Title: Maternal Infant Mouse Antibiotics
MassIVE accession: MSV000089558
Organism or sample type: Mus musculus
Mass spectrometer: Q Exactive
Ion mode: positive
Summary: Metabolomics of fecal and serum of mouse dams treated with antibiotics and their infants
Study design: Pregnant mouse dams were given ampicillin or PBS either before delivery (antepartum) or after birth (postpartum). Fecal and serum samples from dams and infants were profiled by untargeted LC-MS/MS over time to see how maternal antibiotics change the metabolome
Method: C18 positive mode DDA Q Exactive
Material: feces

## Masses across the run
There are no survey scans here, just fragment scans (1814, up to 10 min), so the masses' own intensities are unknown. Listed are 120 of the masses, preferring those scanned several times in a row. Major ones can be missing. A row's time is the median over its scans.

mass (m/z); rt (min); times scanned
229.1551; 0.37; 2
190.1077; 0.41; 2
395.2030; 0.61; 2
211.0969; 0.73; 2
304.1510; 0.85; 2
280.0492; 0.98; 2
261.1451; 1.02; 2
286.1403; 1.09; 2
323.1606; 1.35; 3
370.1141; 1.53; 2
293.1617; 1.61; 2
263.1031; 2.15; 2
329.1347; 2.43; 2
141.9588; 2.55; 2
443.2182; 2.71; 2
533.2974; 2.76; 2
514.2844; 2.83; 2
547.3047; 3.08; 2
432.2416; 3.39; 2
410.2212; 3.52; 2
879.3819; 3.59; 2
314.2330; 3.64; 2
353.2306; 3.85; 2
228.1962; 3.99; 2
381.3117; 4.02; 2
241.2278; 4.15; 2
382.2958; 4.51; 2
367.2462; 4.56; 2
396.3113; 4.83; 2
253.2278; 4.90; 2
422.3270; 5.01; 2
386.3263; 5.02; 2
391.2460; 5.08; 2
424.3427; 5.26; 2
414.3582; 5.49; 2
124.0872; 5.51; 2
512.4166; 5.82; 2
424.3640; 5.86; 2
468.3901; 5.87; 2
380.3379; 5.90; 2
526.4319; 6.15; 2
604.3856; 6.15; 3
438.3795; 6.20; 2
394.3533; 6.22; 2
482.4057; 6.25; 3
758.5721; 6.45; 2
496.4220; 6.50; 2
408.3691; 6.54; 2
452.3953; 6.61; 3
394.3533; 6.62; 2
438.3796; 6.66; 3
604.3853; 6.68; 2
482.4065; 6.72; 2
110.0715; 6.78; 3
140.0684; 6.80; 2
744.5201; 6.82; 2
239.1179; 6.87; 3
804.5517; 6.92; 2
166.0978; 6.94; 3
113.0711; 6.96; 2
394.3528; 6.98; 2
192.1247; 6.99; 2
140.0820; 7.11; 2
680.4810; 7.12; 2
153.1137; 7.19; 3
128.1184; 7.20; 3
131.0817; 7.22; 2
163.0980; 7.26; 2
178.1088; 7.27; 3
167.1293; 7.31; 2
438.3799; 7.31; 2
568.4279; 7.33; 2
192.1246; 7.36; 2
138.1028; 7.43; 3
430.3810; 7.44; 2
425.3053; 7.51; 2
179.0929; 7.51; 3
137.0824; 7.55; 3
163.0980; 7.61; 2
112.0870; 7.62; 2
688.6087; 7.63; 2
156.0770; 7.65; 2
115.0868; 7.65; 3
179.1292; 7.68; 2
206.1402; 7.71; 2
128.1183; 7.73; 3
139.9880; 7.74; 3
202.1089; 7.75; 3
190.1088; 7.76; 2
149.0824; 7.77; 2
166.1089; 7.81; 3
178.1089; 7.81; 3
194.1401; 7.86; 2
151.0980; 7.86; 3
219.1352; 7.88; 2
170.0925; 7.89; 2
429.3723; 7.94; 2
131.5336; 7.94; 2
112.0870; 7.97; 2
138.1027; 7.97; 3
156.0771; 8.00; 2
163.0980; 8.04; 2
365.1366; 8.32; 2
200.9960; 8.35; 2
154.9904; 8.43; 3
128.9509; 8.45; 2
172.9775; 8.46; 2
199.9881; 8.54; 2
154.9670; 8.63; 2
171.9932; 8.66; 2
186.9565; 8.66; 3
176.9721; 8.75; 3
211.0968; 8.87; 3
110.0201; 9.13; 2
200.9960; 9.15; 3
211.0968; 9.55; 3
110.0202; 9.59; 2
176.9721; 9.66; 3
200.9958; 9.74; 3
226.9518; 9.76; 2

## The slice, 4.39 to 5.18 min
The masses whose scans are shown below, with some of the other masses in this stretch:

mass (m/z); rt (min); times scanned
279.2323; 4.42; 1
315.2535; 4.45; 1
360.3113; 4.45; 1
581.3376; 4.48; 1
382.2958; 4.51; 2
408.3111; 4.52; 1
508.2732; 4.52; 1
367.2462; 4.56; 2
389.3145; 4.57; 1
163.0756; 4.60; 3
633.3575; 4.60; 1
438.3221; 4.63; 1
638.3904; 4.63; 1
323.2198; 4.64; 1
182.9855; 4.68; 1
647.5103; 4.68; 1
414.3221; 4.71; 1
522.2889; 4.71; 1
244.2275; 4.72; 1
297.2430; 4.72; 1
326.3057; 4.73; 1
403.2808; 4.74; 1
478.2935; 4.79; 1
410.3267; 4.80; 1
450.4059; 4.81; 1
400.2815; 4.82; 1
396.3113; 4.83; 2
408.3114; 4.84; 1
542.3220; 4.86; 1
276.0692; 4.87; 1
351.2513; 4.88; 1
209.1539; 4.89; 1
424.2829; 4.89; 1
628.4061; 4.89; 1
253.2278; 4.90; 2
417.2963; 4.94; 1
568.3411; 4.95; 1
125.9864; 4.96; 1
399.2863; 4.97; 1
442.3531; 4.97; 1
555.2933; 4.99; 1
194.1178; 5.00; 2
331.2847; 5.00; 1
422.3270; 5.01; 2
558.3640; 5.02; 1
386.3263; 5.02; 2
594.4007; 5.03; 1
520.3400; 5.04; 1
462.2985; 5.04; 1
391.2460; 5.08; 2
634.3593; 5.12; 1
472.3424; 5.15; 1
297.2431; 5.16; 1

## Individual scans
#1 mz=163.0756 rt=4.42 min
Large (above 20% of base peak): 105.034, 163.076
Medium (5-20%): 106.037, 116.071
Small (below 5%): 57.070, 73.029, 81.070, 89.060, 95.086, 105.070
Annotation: Composition C10H11O2+; not identified further. May be an in-source fragment. Estimated probability 1.00.
Fragment ions: m/z 105.034 C7H5O+ (C3H6O lost); m/z 163.076 precursor

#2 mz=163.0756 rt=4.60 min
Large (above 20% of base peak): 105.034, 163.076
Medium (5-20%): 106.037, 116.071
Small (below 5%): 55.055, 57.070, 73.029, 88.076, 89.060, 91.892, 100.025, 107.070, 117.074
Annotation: Composition C10H11O2+; not identified further. May be an in-source fragment. Estimated probability 1.00.
Fragment ions: m/z 105.034 C7H5O+ (C3H6O lost); m/z 163.076 precursor

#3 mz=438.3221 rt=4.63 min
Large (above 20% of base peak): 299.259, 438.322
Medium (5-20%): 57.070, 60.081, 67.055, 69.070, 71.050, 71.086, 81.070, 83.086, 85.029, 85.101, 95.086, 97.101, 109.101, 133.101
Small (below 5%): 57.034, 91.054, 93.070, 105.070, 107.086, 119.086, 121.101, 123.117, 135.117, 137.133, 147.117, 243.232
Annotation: Ion formula probably C25H44NO5+. Estimated probability 0.53.
Fragment ions: m/z 57.034 C3H5O+; m/z 57.070 C4H9+; m/z 67.055 C5H7+; m/z 69.070 C5H9+; m/z 71.050 C4H7O+; m/z 71.086 C5H11+; m/z 81.070 C6H9+; m/z 83.086 C6H11+; m/z 85.029 C4H5O2+; m/z 85.101 C6H13+; m/z 93.070 C7H9+; m/z 95.086 C7H11+; m/z 97.101 C7H13+; m/z 107.086 C8H11+; m/z 109.101 C8H13+; m/z 119.086 C9H11+; m/z 123.117 C9H15+; m/z 133.101 C10H13+; m/z 135.117 C10H15+; m/z 243.232 C15H31O2+; m/z 299.259 C18H35O3+; m/z 438.322 precursor

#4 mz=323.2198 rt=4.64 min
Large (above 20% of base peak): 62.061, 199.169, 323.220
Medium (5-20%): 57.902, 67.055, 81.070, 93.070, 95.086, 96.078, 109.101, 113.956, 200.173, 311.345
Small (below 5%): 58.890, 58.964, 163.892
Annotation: Ion C17H32NaO4+, likely [M+Na]+ of C17H32O4; structure open. Estimated probability 0.93. Likely class: Fatty Acyls. This ion alone may not settle the call.
Fragment ions: m/z 67.055 C5H7+; m/z 81.070 C6H9+; m/z 93.070 C7H9+; m/z 95.086 C7H11+; m/z 109.101 C8H13+; m/z 199.169 C12H23O2+; m/z 323.220 precursor

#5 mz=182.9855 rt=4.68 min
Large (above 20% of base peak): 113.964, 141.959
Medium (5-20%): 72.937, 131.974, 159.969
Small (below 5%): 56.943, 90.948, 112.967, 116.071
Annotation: Reads as inorganic or metal-containing ion. Estimated probability 0.80.

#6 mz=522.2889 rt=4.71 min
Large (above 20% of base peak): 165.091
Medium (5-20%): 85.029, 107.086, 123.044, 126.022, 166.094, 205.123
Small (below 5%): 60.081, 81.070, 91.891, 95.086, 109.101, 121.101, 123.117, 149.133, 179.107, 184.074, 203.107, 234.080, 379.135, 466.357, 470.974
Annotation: Composition C28H44NO6S+; not identified further. Estimated probability 0.91.
Fragment ions: m/z 60.081 C3H10N+; m/z 85.029 C4H5O2+; m/z 107.086 C8H11+; m/z 109.101 C8H13+; m/z 123.044 C7H7O2+; m/z 126.022 C2H8NO3S+; m/z 165.091 C10H13O2+; m/z 205.123 C13H17O2+

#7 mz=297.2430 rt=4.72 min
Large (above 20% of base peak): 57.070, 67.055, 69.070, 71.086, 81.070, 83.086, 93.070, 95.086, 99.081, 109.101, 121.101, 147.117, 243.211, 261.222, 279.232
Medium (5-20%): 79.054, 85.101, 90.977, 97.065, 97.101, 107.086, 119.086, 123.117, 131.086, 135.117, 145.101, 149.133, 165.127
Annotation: Composition C18H33O3+; not identified further. Estimated probability 1.00.
Fragment ions: m/z 57.070 C4H9+; m/z 67.055 C5H7+; m/z 69.070 C5H9+; m/z 71.086 C5H11+; m/z 79.054 C6H7+; m/z 81.070 C6H9+; m/z 83.086 C6H11+; m/z 85.101 C6H13+; m/z 93.070 C7H9+; m/z 95.086 C7H11+; m/z 97.065 C6H9O+; m/z 97.101 C7H13+; m/z 99.081 C6H11O+; m/z 107.086 C8H11+; m/z 109.101 C8H13+; m/z 119.086 C9H11+; m/z 121.101 C9H13+; m/z 123.117 C9H15+; m/z 131.086 C10H11+; m/z 135.117 C10H15+; m/z 145.101 C11H13+; m/z 147.117 C11H15+; m/z 149.133 C11H17+; m/z 165.127 C11H17O+; m/z 243.211 C18H27+ (3 H2O lost); m/z 261.222 C18H29O+ (2 H2O lost); m/z 279.232 C18H31O2+ (H2O lost)

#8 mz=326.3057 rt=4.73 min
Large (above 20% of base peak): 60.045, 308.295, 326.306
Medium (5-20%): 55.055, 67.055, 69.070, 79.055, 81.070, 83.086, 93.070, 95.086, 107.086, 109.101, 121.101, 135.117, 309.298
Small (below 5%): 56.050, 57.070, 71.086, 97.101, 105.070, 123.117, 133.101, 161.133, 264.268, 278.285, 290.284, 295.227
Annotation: Ion C20H40NO2+, likely [M+H]+ of C20H39NO2; structure open. Estimated probability 0.84.
Fragment ions: m/z 55.055 C4H7+; m/z 60.045 C2H6NO+; m/z 67.055 C5H7+; m/z 69.070 C5H9+; m/z 79.055 C6H7+; m/z 81.070 C6H9+; m/z 83.086 C6H11+; m/z 93.070 C7H9+; m/z 95.086 C7H11+; m/z 107.086 C8H11+; m/z 109.101 C8H13+; m/z 121.101 C9H13+; m/z 133.101 C10H13+; m/z 135.117 C10H15+; m/z 290.284 C20H36N+ (2 H2O lost); m/z 308.295 C20H38NO+ (H2O lost); m/z 326.306 precursor

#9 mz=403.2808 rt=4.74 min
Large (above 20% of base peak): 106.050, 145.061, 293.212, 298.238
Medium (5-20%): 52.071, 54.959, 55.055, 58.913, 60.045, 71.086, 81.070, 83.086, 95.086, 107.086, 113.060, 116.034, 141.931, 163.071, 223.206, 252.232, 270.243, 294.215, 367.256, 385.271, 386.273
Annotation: Ion C20H39N2O6+, likely [M+H]+ of C20H38N2O6; structure open. Estimated probability 0.95. Likely class: Carboxylic acids and derivatives.
Fragment ions: m/z 55.055 C4H7+; m/z 60.045 C2H6NO+; m/z 71.086 C5H11+; m/z 81.070 C6H9+; m/z 83.086 C6H11+; m/z 95.086 C7H11+; m/z 106.050 C3H8NO3+; m/z 107.086 C8H11+; m/z 113.060 C6H9O2+; m/z 116.034 C4H6NO3+; m/z 145.061 C5H9N2O3+; m/z 163.071 C5H11N2O4+; m/z 223.206 C15H27O+; m/z 252.232 C16H30NO+; m/z 270.243 C16H32NO2+; m/z 293.212 C18H29O3+; m/z 298.238 C17H32NO3+; m/z 385.271 C20H37N2O5+ (H2O lost)
Structure candidates for C20H38N2O6 [M+H]+, most likely first: CC(C)CCCCCCCCCC(O)CC(=O)NCC(=O)NC(CO)C(=O)O (in silico), p=0.12; CCCCCCCCCCCCC(O)CC(=O)NCC(=O)NC(CO)C(=O)O (in silico), p=0.06; something else, p=0.82

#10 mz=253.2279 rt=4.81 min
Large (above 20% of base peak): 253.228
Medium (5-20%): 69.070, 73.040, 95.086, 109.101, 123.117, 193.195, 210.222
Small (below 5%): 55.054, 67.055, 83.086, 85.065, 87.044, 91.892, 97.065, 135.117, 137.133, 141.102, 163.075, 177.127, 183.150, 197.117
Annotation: Composition C15H29N2O+; not identified further. Estimated probability 0.97.
Fragment ions: m/z 55.054 C4H7+; m/z 67.055 C5H7+; m/z 69.070 C5H9+; m/z 73.040 C2H5N2O+; m/z 83.086 C6H11+; m/z 85.065 C5H9O+; m/z 95.086 C7H11+; m/z 97.065 C6H9O+; m/z 109.101 C8H13+; m/z 123.117 C9H15+; m/z 135.117 C10H15+; m/z 137.133 C10H17+; m/z 141.102 C7H13N2O+; m/z 183.150 C10H19N2O+ (C5H10 lost); m/z 193.195 C14H25+ (CH4N2O lost); m/z 210.222 C14H28N+ (HNCO lost); m/z 253.228 precursor

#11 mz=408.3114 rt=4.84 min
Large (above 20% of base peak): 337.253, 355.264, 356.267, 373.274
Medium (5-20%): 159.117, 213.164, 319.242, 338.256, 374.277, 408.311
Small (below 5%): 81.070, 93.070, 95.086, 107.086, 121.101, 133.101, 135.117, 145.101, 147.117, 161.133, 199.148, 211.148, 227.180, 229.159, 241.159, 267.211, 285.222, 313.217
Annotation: Tentatively 7alpha-hydroxy-3-oxo-5beta-cholan-24-oate, CC(CCC(=O)O)C1CCC2C3C(O)CC4CC(=O)CCC4(C)C3CCC12C or a related isomer (C24H38O4, [M+NH4]+). Estimated probability 0.68. Likely class: Steroids and steroid derivatives.
Fragment ions: m/z 107.086 C8H11+; m/z 121.101 C9H13+; m/z 147.117 C11H15+; m/z 159.117 C12H15+; m/z 213.164 C16H21+; m/z 319.242 C24H31+; m/z 337.253 C24H33O+; m/z 355.264 C24H35O2+ (2 H2O + NH3 lost); m/z 373.274 C24H37O3+ (H2O + NH3 lost); m/z 408.311 precursor
Structure candidates for C24H38O4 [M+NH4]+, most likely first: 7alpha-hydroxy-3-oxo-5beta-cholan-24-oate, CC(CCC(=O)O)C1CCC2C3C(O)CC4CC(=O)CCC4(C)C3CCC12C, p=0.41; 12alpha-hydroxy-3-oxo-5beta-cholan-24-oate, CC(CCC(=O)O)C1CCC2C3CCC4CC(=O)CCC4(C)C3CC(O)C12C, p=0.24; 3beta-Hydroxy-11-oxo-5beta-cholan-24-oic Acid, CC(CCC(=O)O)C1CCC2C3CCC4CC(O)CCC4(C)C3C(=O)CC12C, p=0.06; CC(CCC(=O)O)C1CCC2C3CC(=O)C4CC(O)CCC4(C)C3CCC12C, p=0.05; something else, p=0.24

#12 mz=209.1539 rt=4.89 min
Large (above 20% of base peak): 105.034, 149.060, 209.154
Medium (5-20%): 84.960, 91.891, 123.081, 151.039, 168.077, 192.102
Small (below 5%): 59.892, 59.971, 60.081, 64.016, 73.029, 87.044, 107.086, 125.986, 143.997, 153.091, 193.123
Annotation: Ion formula probably C13H21O2+. This spectrum alone may not be enough to confirm it.

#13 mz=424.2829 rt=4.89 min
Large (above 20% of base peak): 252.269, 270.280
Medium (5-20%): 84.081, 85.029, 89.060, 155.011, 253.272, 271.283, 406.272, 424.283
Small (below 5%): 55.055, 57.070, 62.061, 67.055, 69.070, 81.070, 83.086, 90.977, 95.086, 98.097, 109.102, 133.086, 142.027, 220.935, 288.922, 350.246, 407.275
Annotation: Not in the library, but it fragments like LPE O-16:1 offset by -14.0157 = -CH2. Ion C20H43NO6P+, neutral C20H42NO6P. Likely change: one CH2 fewer (demethylated form or lower homolog). The scaffold is a hypothesis.
Fragment ions: m/z 67.055 C5H7+; m/z 69.070 C5H9+; m/z 81.070 C6H9+; m/z 83.086 C6H11+; m/z 84.081 C5H10N+; m/z 89.060 C4H9O2+; m/z 95.086 C7H11+; m/z 98.097 C6H12N+; m/z 142.027 C2H9NO4P+; m/z 155.011 C3H8O5P+; m/z 252.269 C17H34N+; m/z 270.280 C17H36NO+; m/z 350.246 C17H37NO4P+ (C3H6O2 lost); m/z 406.272 C20H41NO5P+ (H2O lost); m/z 424.283 precursor

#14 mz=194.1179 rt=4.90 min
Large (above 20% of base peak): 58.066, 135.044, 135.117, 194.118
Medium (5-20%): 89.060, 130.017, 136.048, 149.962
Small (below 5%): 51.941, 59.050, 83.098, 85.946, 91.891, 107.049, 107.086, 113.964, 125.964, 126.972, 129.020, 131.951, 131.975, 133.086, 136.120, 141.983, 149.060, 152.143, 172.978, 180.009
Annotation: Ion formula probably C11H16NO2+. Estimated probability 0.80.
Fragment ions: m/z 58.066 C3H8N+; m/z 107.049 C7H7O+ (C4H9NO lost); m/z 107.086 C8H11+ (C3H5NO2 lost); m/z 135.044 C8H7O2+ (C3H9N lost); m/z 135.117 C10H15+ (CHNO2 lost); m/z 194.118 precursor

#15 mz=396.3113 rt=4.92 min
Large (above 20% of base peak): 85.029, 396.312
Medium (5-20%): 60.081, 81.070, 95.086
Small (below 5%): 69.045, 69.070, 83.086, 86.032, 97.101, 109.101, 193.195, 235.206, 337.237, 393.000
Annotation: Level 3: CAR 16:2 | C23H41NO4 | [M+H]+. Double-bond position and branching are not determined.
Fragment ions: m/z 60.081 C3H10N+; m/z 81.070 C6H9+; m/z 85.029 C4H5O2+; m/z 95.086 C7H11+; m/z 109.101 C8H13+; m/z 396.312 precursor

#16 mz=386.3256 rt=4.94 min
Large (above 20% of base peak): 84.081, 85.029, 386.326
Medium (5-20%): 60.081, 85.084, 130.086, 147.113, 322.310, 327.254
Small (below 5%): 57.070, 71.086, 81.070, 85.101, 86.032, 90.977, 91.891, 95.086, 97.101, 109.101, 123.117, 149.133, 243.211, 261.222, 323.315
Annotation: CAR 15:0, C22H43NO4, [M+H]+; acylcarnitine by its class-specific fragments. The spectrum gives chain length, not branching or attachment site.
Fragment ions: m/z 60.081 C3H10N+; m/z 81.070 C6H9+; m/z 84.081 C5H10N+; m/z 85.029 C4H5O2+; m/z 130.086 C6H12NO2+; m/z 322.310 C21H40NO+ (CH2O2 + H2O lost); m/z 327.254 C19H35O4+ (C3H9N lost); m/z 386.326 precursor

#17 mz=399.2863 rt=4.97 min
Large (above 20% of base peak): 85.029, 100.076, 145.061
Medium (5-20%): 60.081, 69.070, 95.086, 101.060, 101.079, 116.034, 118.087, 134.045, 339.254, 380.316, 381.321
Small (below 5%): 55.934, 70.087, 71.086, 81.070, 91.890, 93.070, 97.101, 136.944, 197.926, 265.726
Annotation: Ion formula probably C21H39N2O5+. This ion alone may not settle the call. Estimated probability 0.89.
Fragment ions: m/z 60.081 C3H10N+; m/z 69.070 C5H9+; m/z 71.086 C5H11+; m/z 81.070 C6H9+; m/z 85.029 C4H5O2+; m/z 93.070 C7H9+; m/z 95.086 C7H11+; m/z 97.101 C7H13+; m/z 100.076 C5H10NO+; m/z 101.060 C5H9O2+; m/z 116.034 C4H6NO3+; m/z 118.087 C5H12NO2+; m/z 134.045 C4H8NO4+; m/z 145.061 C5H9N2O3+; m/z 339.254 C20H35O4+ (CH4N2O lost)

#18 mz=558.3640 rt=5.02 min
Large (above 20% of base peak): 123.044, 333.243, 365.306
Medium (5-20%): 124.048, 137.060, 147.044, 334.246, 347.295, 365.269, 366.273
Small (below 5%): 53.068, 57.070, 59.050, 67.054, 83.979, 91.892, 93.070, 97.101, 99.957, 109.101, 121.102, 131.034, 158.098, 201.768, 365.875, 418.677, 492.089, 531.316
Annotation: Ion C29H52NO9+, likely [M+NH4]+ of C29H48O9; structure open. Estimated probability 0.97.
Fragment ions: m/z 109.101 C8H13+; m/z 123.044 C7H7O2+; m/z 137.060 C8H9O2+; m/z 147.044 C9H7O2+; m/z 333.243 C21H33O3+; m/z 347.295 C23H39O2+; m/z 365.269 C22H37O4+; m/z 365.306 C23H41O3+

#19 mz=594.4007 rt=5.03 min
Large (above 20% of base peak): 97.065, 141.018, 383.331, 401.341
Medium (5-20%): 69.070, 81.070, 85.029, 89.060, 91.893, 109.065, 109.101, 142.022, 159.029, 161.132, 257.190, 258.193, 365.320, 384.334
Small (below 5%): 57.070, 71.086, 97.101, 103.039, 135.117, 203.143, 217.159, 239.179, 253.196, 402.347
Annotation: Ion C33H56NO8+, likely [M+NH4]+ of C33H52O8; structure open. Estimated probability 0.96. Likely class: Steroids and steroid derivatives.
Fragment ions: m/z 57.070 C4H9+; m/z 69.070 C5H9+; m/z 71.086 C5H11+; m/z 81.070 C6H9+; m/z 85.029 C4H5O2+; m/z 97.065 C6H9O+; m/z 97.101 C7H13+; m/z 103.039 C4H7O3+; m/z 109.065 C7H9O+; m/z 109.101 C8H13+; m/z 135.117 C10H15+; m/z 141.018 C6H5O4+; m/z 159.029 C6H7O5+; m/z 161.132 C12H17+; m/z 203.143 C14H19O+; m/z 217.159 C15H21O+; m/z 239.179 C18H23+; m/z 253.196 C19H25+; m/z 257.190 C18H25O+; m/z 365.320 C27H41+; m/z 383.331 C27H43O+; m/z 401.341 C27H45O2+

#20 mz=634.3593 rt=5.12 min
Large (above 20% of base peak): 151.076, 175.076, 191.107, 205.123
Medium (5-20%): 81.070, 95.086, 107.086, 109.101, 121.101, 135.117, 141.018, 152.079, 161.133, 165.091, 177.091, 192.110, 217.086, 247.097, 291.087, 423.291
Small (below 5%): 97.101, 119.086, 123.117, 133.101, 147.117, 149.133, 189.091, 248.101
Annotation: Ion C34H52NO10+, likely [M+NH4]+ of C34H48O10; structure open. Estimated probability 0.98.
Fragment ions: m/z 81.070 C6H9+; m/z 95.086 C7H11+; m/z 107.086 C8H11+; m/z 109.101 C8H13+; m/z 119.086 C9H11+; m/z 121.101 C9H13+; m/z 123.117 C9H15+; m/z 133.101 C10H13+; m/z 135.117 C10H15+; m/z 141.018 C6H5O4+; m/z 147.117 C11H15+; m/z 149.133 C11H17+; m/z 151.076 C9H11O2+; m/z 161.133 C12H17+; m/z 165.091 C10H13O2+; m/z 175.076 C11H11O2+; m/z 177.091 C11H13O2+; m/z 189.091 C12H13O2+; m/z 191.107 C12H15O2+; m/z 205.123 C13H17O2+; m/z 217.086 C13H13O3+; m/z 247.097 C14H15O4+; m/z 291.087 C15H15O6+; m/z 423.291 C28H39O3+

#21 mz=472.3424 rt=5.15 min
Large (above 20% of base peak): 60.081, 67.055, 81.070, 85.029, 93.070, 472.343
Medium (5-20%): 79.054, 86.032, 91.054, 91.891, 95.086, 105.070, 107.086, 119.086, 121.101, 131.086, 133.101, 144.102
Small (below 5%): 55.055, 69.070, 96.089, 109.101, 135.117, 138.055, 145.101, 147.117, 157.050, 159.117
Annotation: Composition C29H46NO4+; not identified further. Estimated probability 1.00. Likely class: Fatty Acyls.
Fragment ions: m/z 55.055 C4H7+; m/z 60.081 C3H10N+; m/z 67.055 C5H7+; m/z 79.054 C6H7+; m/z 81.070 C6H9+; m/z 85.029 C4H5O2+; m/z 91.054 C7H7+; m/z 93.070 C7H9+; m/z 95.086 C7H11+; m/z 105.070 C8H9+; m/z 107.086 C8H11+; m/z 109.101 C8H13+; m/z 119.086 C9H11+; m/z 121.101 C9H13+; m/z 131.086 C10H11+; m/z 133.101 C10H13+; m/z 138.055 C7H8NO2+; m/z 144.102 C7H14NO2+; m/z 145.101 C11H13+; m/z 147.117 C11H15+; m/z 159.117 C12H15+; m/z 472.343 precursor

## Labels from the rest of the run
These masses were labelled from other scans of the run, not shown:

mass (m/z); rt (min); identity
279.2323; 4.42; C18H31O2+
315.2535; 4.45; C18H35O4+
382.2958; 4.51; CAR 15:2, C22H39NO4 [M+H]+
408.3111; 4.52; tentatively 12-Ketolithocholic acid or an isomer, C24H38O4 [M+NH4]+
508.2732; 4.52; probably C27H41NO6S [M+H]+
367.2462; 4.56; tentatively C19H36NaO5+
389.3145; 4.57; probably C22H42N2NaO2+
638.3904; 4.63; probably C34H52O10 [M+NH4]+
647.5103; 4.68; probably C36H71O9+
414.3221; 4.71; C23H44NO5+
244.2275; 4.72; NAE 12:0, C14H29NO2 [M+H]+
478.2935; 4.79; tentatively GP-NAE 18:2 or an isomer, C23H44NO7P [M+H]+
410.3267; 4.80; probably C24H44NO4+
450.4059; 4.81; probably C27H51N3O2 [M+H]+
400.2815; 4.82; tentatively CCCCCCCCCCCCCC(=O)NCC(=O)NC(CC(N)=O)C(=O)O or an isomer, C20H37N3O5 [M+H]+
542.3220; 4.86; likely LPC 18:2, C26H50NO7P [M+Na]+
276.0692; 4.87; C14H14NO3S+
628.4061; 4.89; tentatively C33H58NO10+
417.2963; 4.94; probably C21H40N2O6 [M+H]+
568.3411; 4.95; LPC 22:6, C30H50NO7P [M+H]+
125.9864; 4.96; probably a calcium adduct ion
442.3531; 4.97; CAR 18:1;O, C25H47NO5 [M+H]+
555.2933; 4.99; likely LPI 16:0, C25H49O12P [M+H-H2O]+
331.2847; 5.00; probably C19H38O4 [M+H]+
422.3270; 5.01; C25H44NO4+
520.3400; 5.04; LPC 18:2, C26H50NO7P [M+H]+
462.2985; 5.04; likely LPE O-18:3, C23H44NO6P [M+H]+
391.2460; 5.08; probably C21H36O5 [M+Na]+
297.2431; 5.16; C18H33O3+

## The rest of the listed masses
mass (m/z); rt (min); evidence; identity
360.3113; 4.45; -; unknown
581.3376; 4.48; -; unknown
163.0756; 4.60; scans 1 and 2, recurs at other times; C10H11O2+ (perhaps background, or a peak's tail)
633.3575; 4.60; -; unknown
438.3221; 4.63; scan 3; tentatively C25H44NO5+
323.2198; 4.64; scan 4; probably C17H32O4 [M+Na]+
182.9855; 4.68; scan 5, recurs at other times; probably an inorganic or metal-containing ion (perhaps background, or a peak's tail)
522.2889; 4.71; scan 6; C28H44NO6S+
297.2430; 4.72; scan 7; C18H33O3+
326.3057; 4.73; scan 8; probably C20H39NO2 [M+H]+
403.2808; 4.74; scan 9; probably C20H38N2O6 [M+H]+
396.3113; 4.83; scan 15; CAR 16:2, C23H41NO4 [M+H]+
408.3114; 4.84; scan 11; tentatively 7alpha-hydroxy-3-oxo-5beta-cholan-24-oate or an isomer, C24H38O4 [M+NH4]+
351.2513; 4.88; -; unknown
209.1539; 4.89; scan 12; tentatively C13H21O2+
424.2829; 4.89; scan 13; C20H43NO6P+
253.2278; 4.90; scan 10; C15H29N2O+
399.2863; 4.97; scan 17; tentatively C21H39N2O5+
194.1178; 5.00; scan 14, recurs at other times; tentatively C11H16NO2+ (perhaps background, or a peak's tail)
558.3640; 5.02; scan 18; probably C29H48O9 [M+NH4]+
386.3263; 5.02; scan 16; CAR 15:0, C22H43NO4 [M+H]+
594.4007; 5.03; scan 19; probably C33H52O8 [M+NH4]+
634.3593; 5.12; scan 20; probably C34H48O10 [M+NH4]+
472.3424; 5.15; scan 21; C29H46NO4+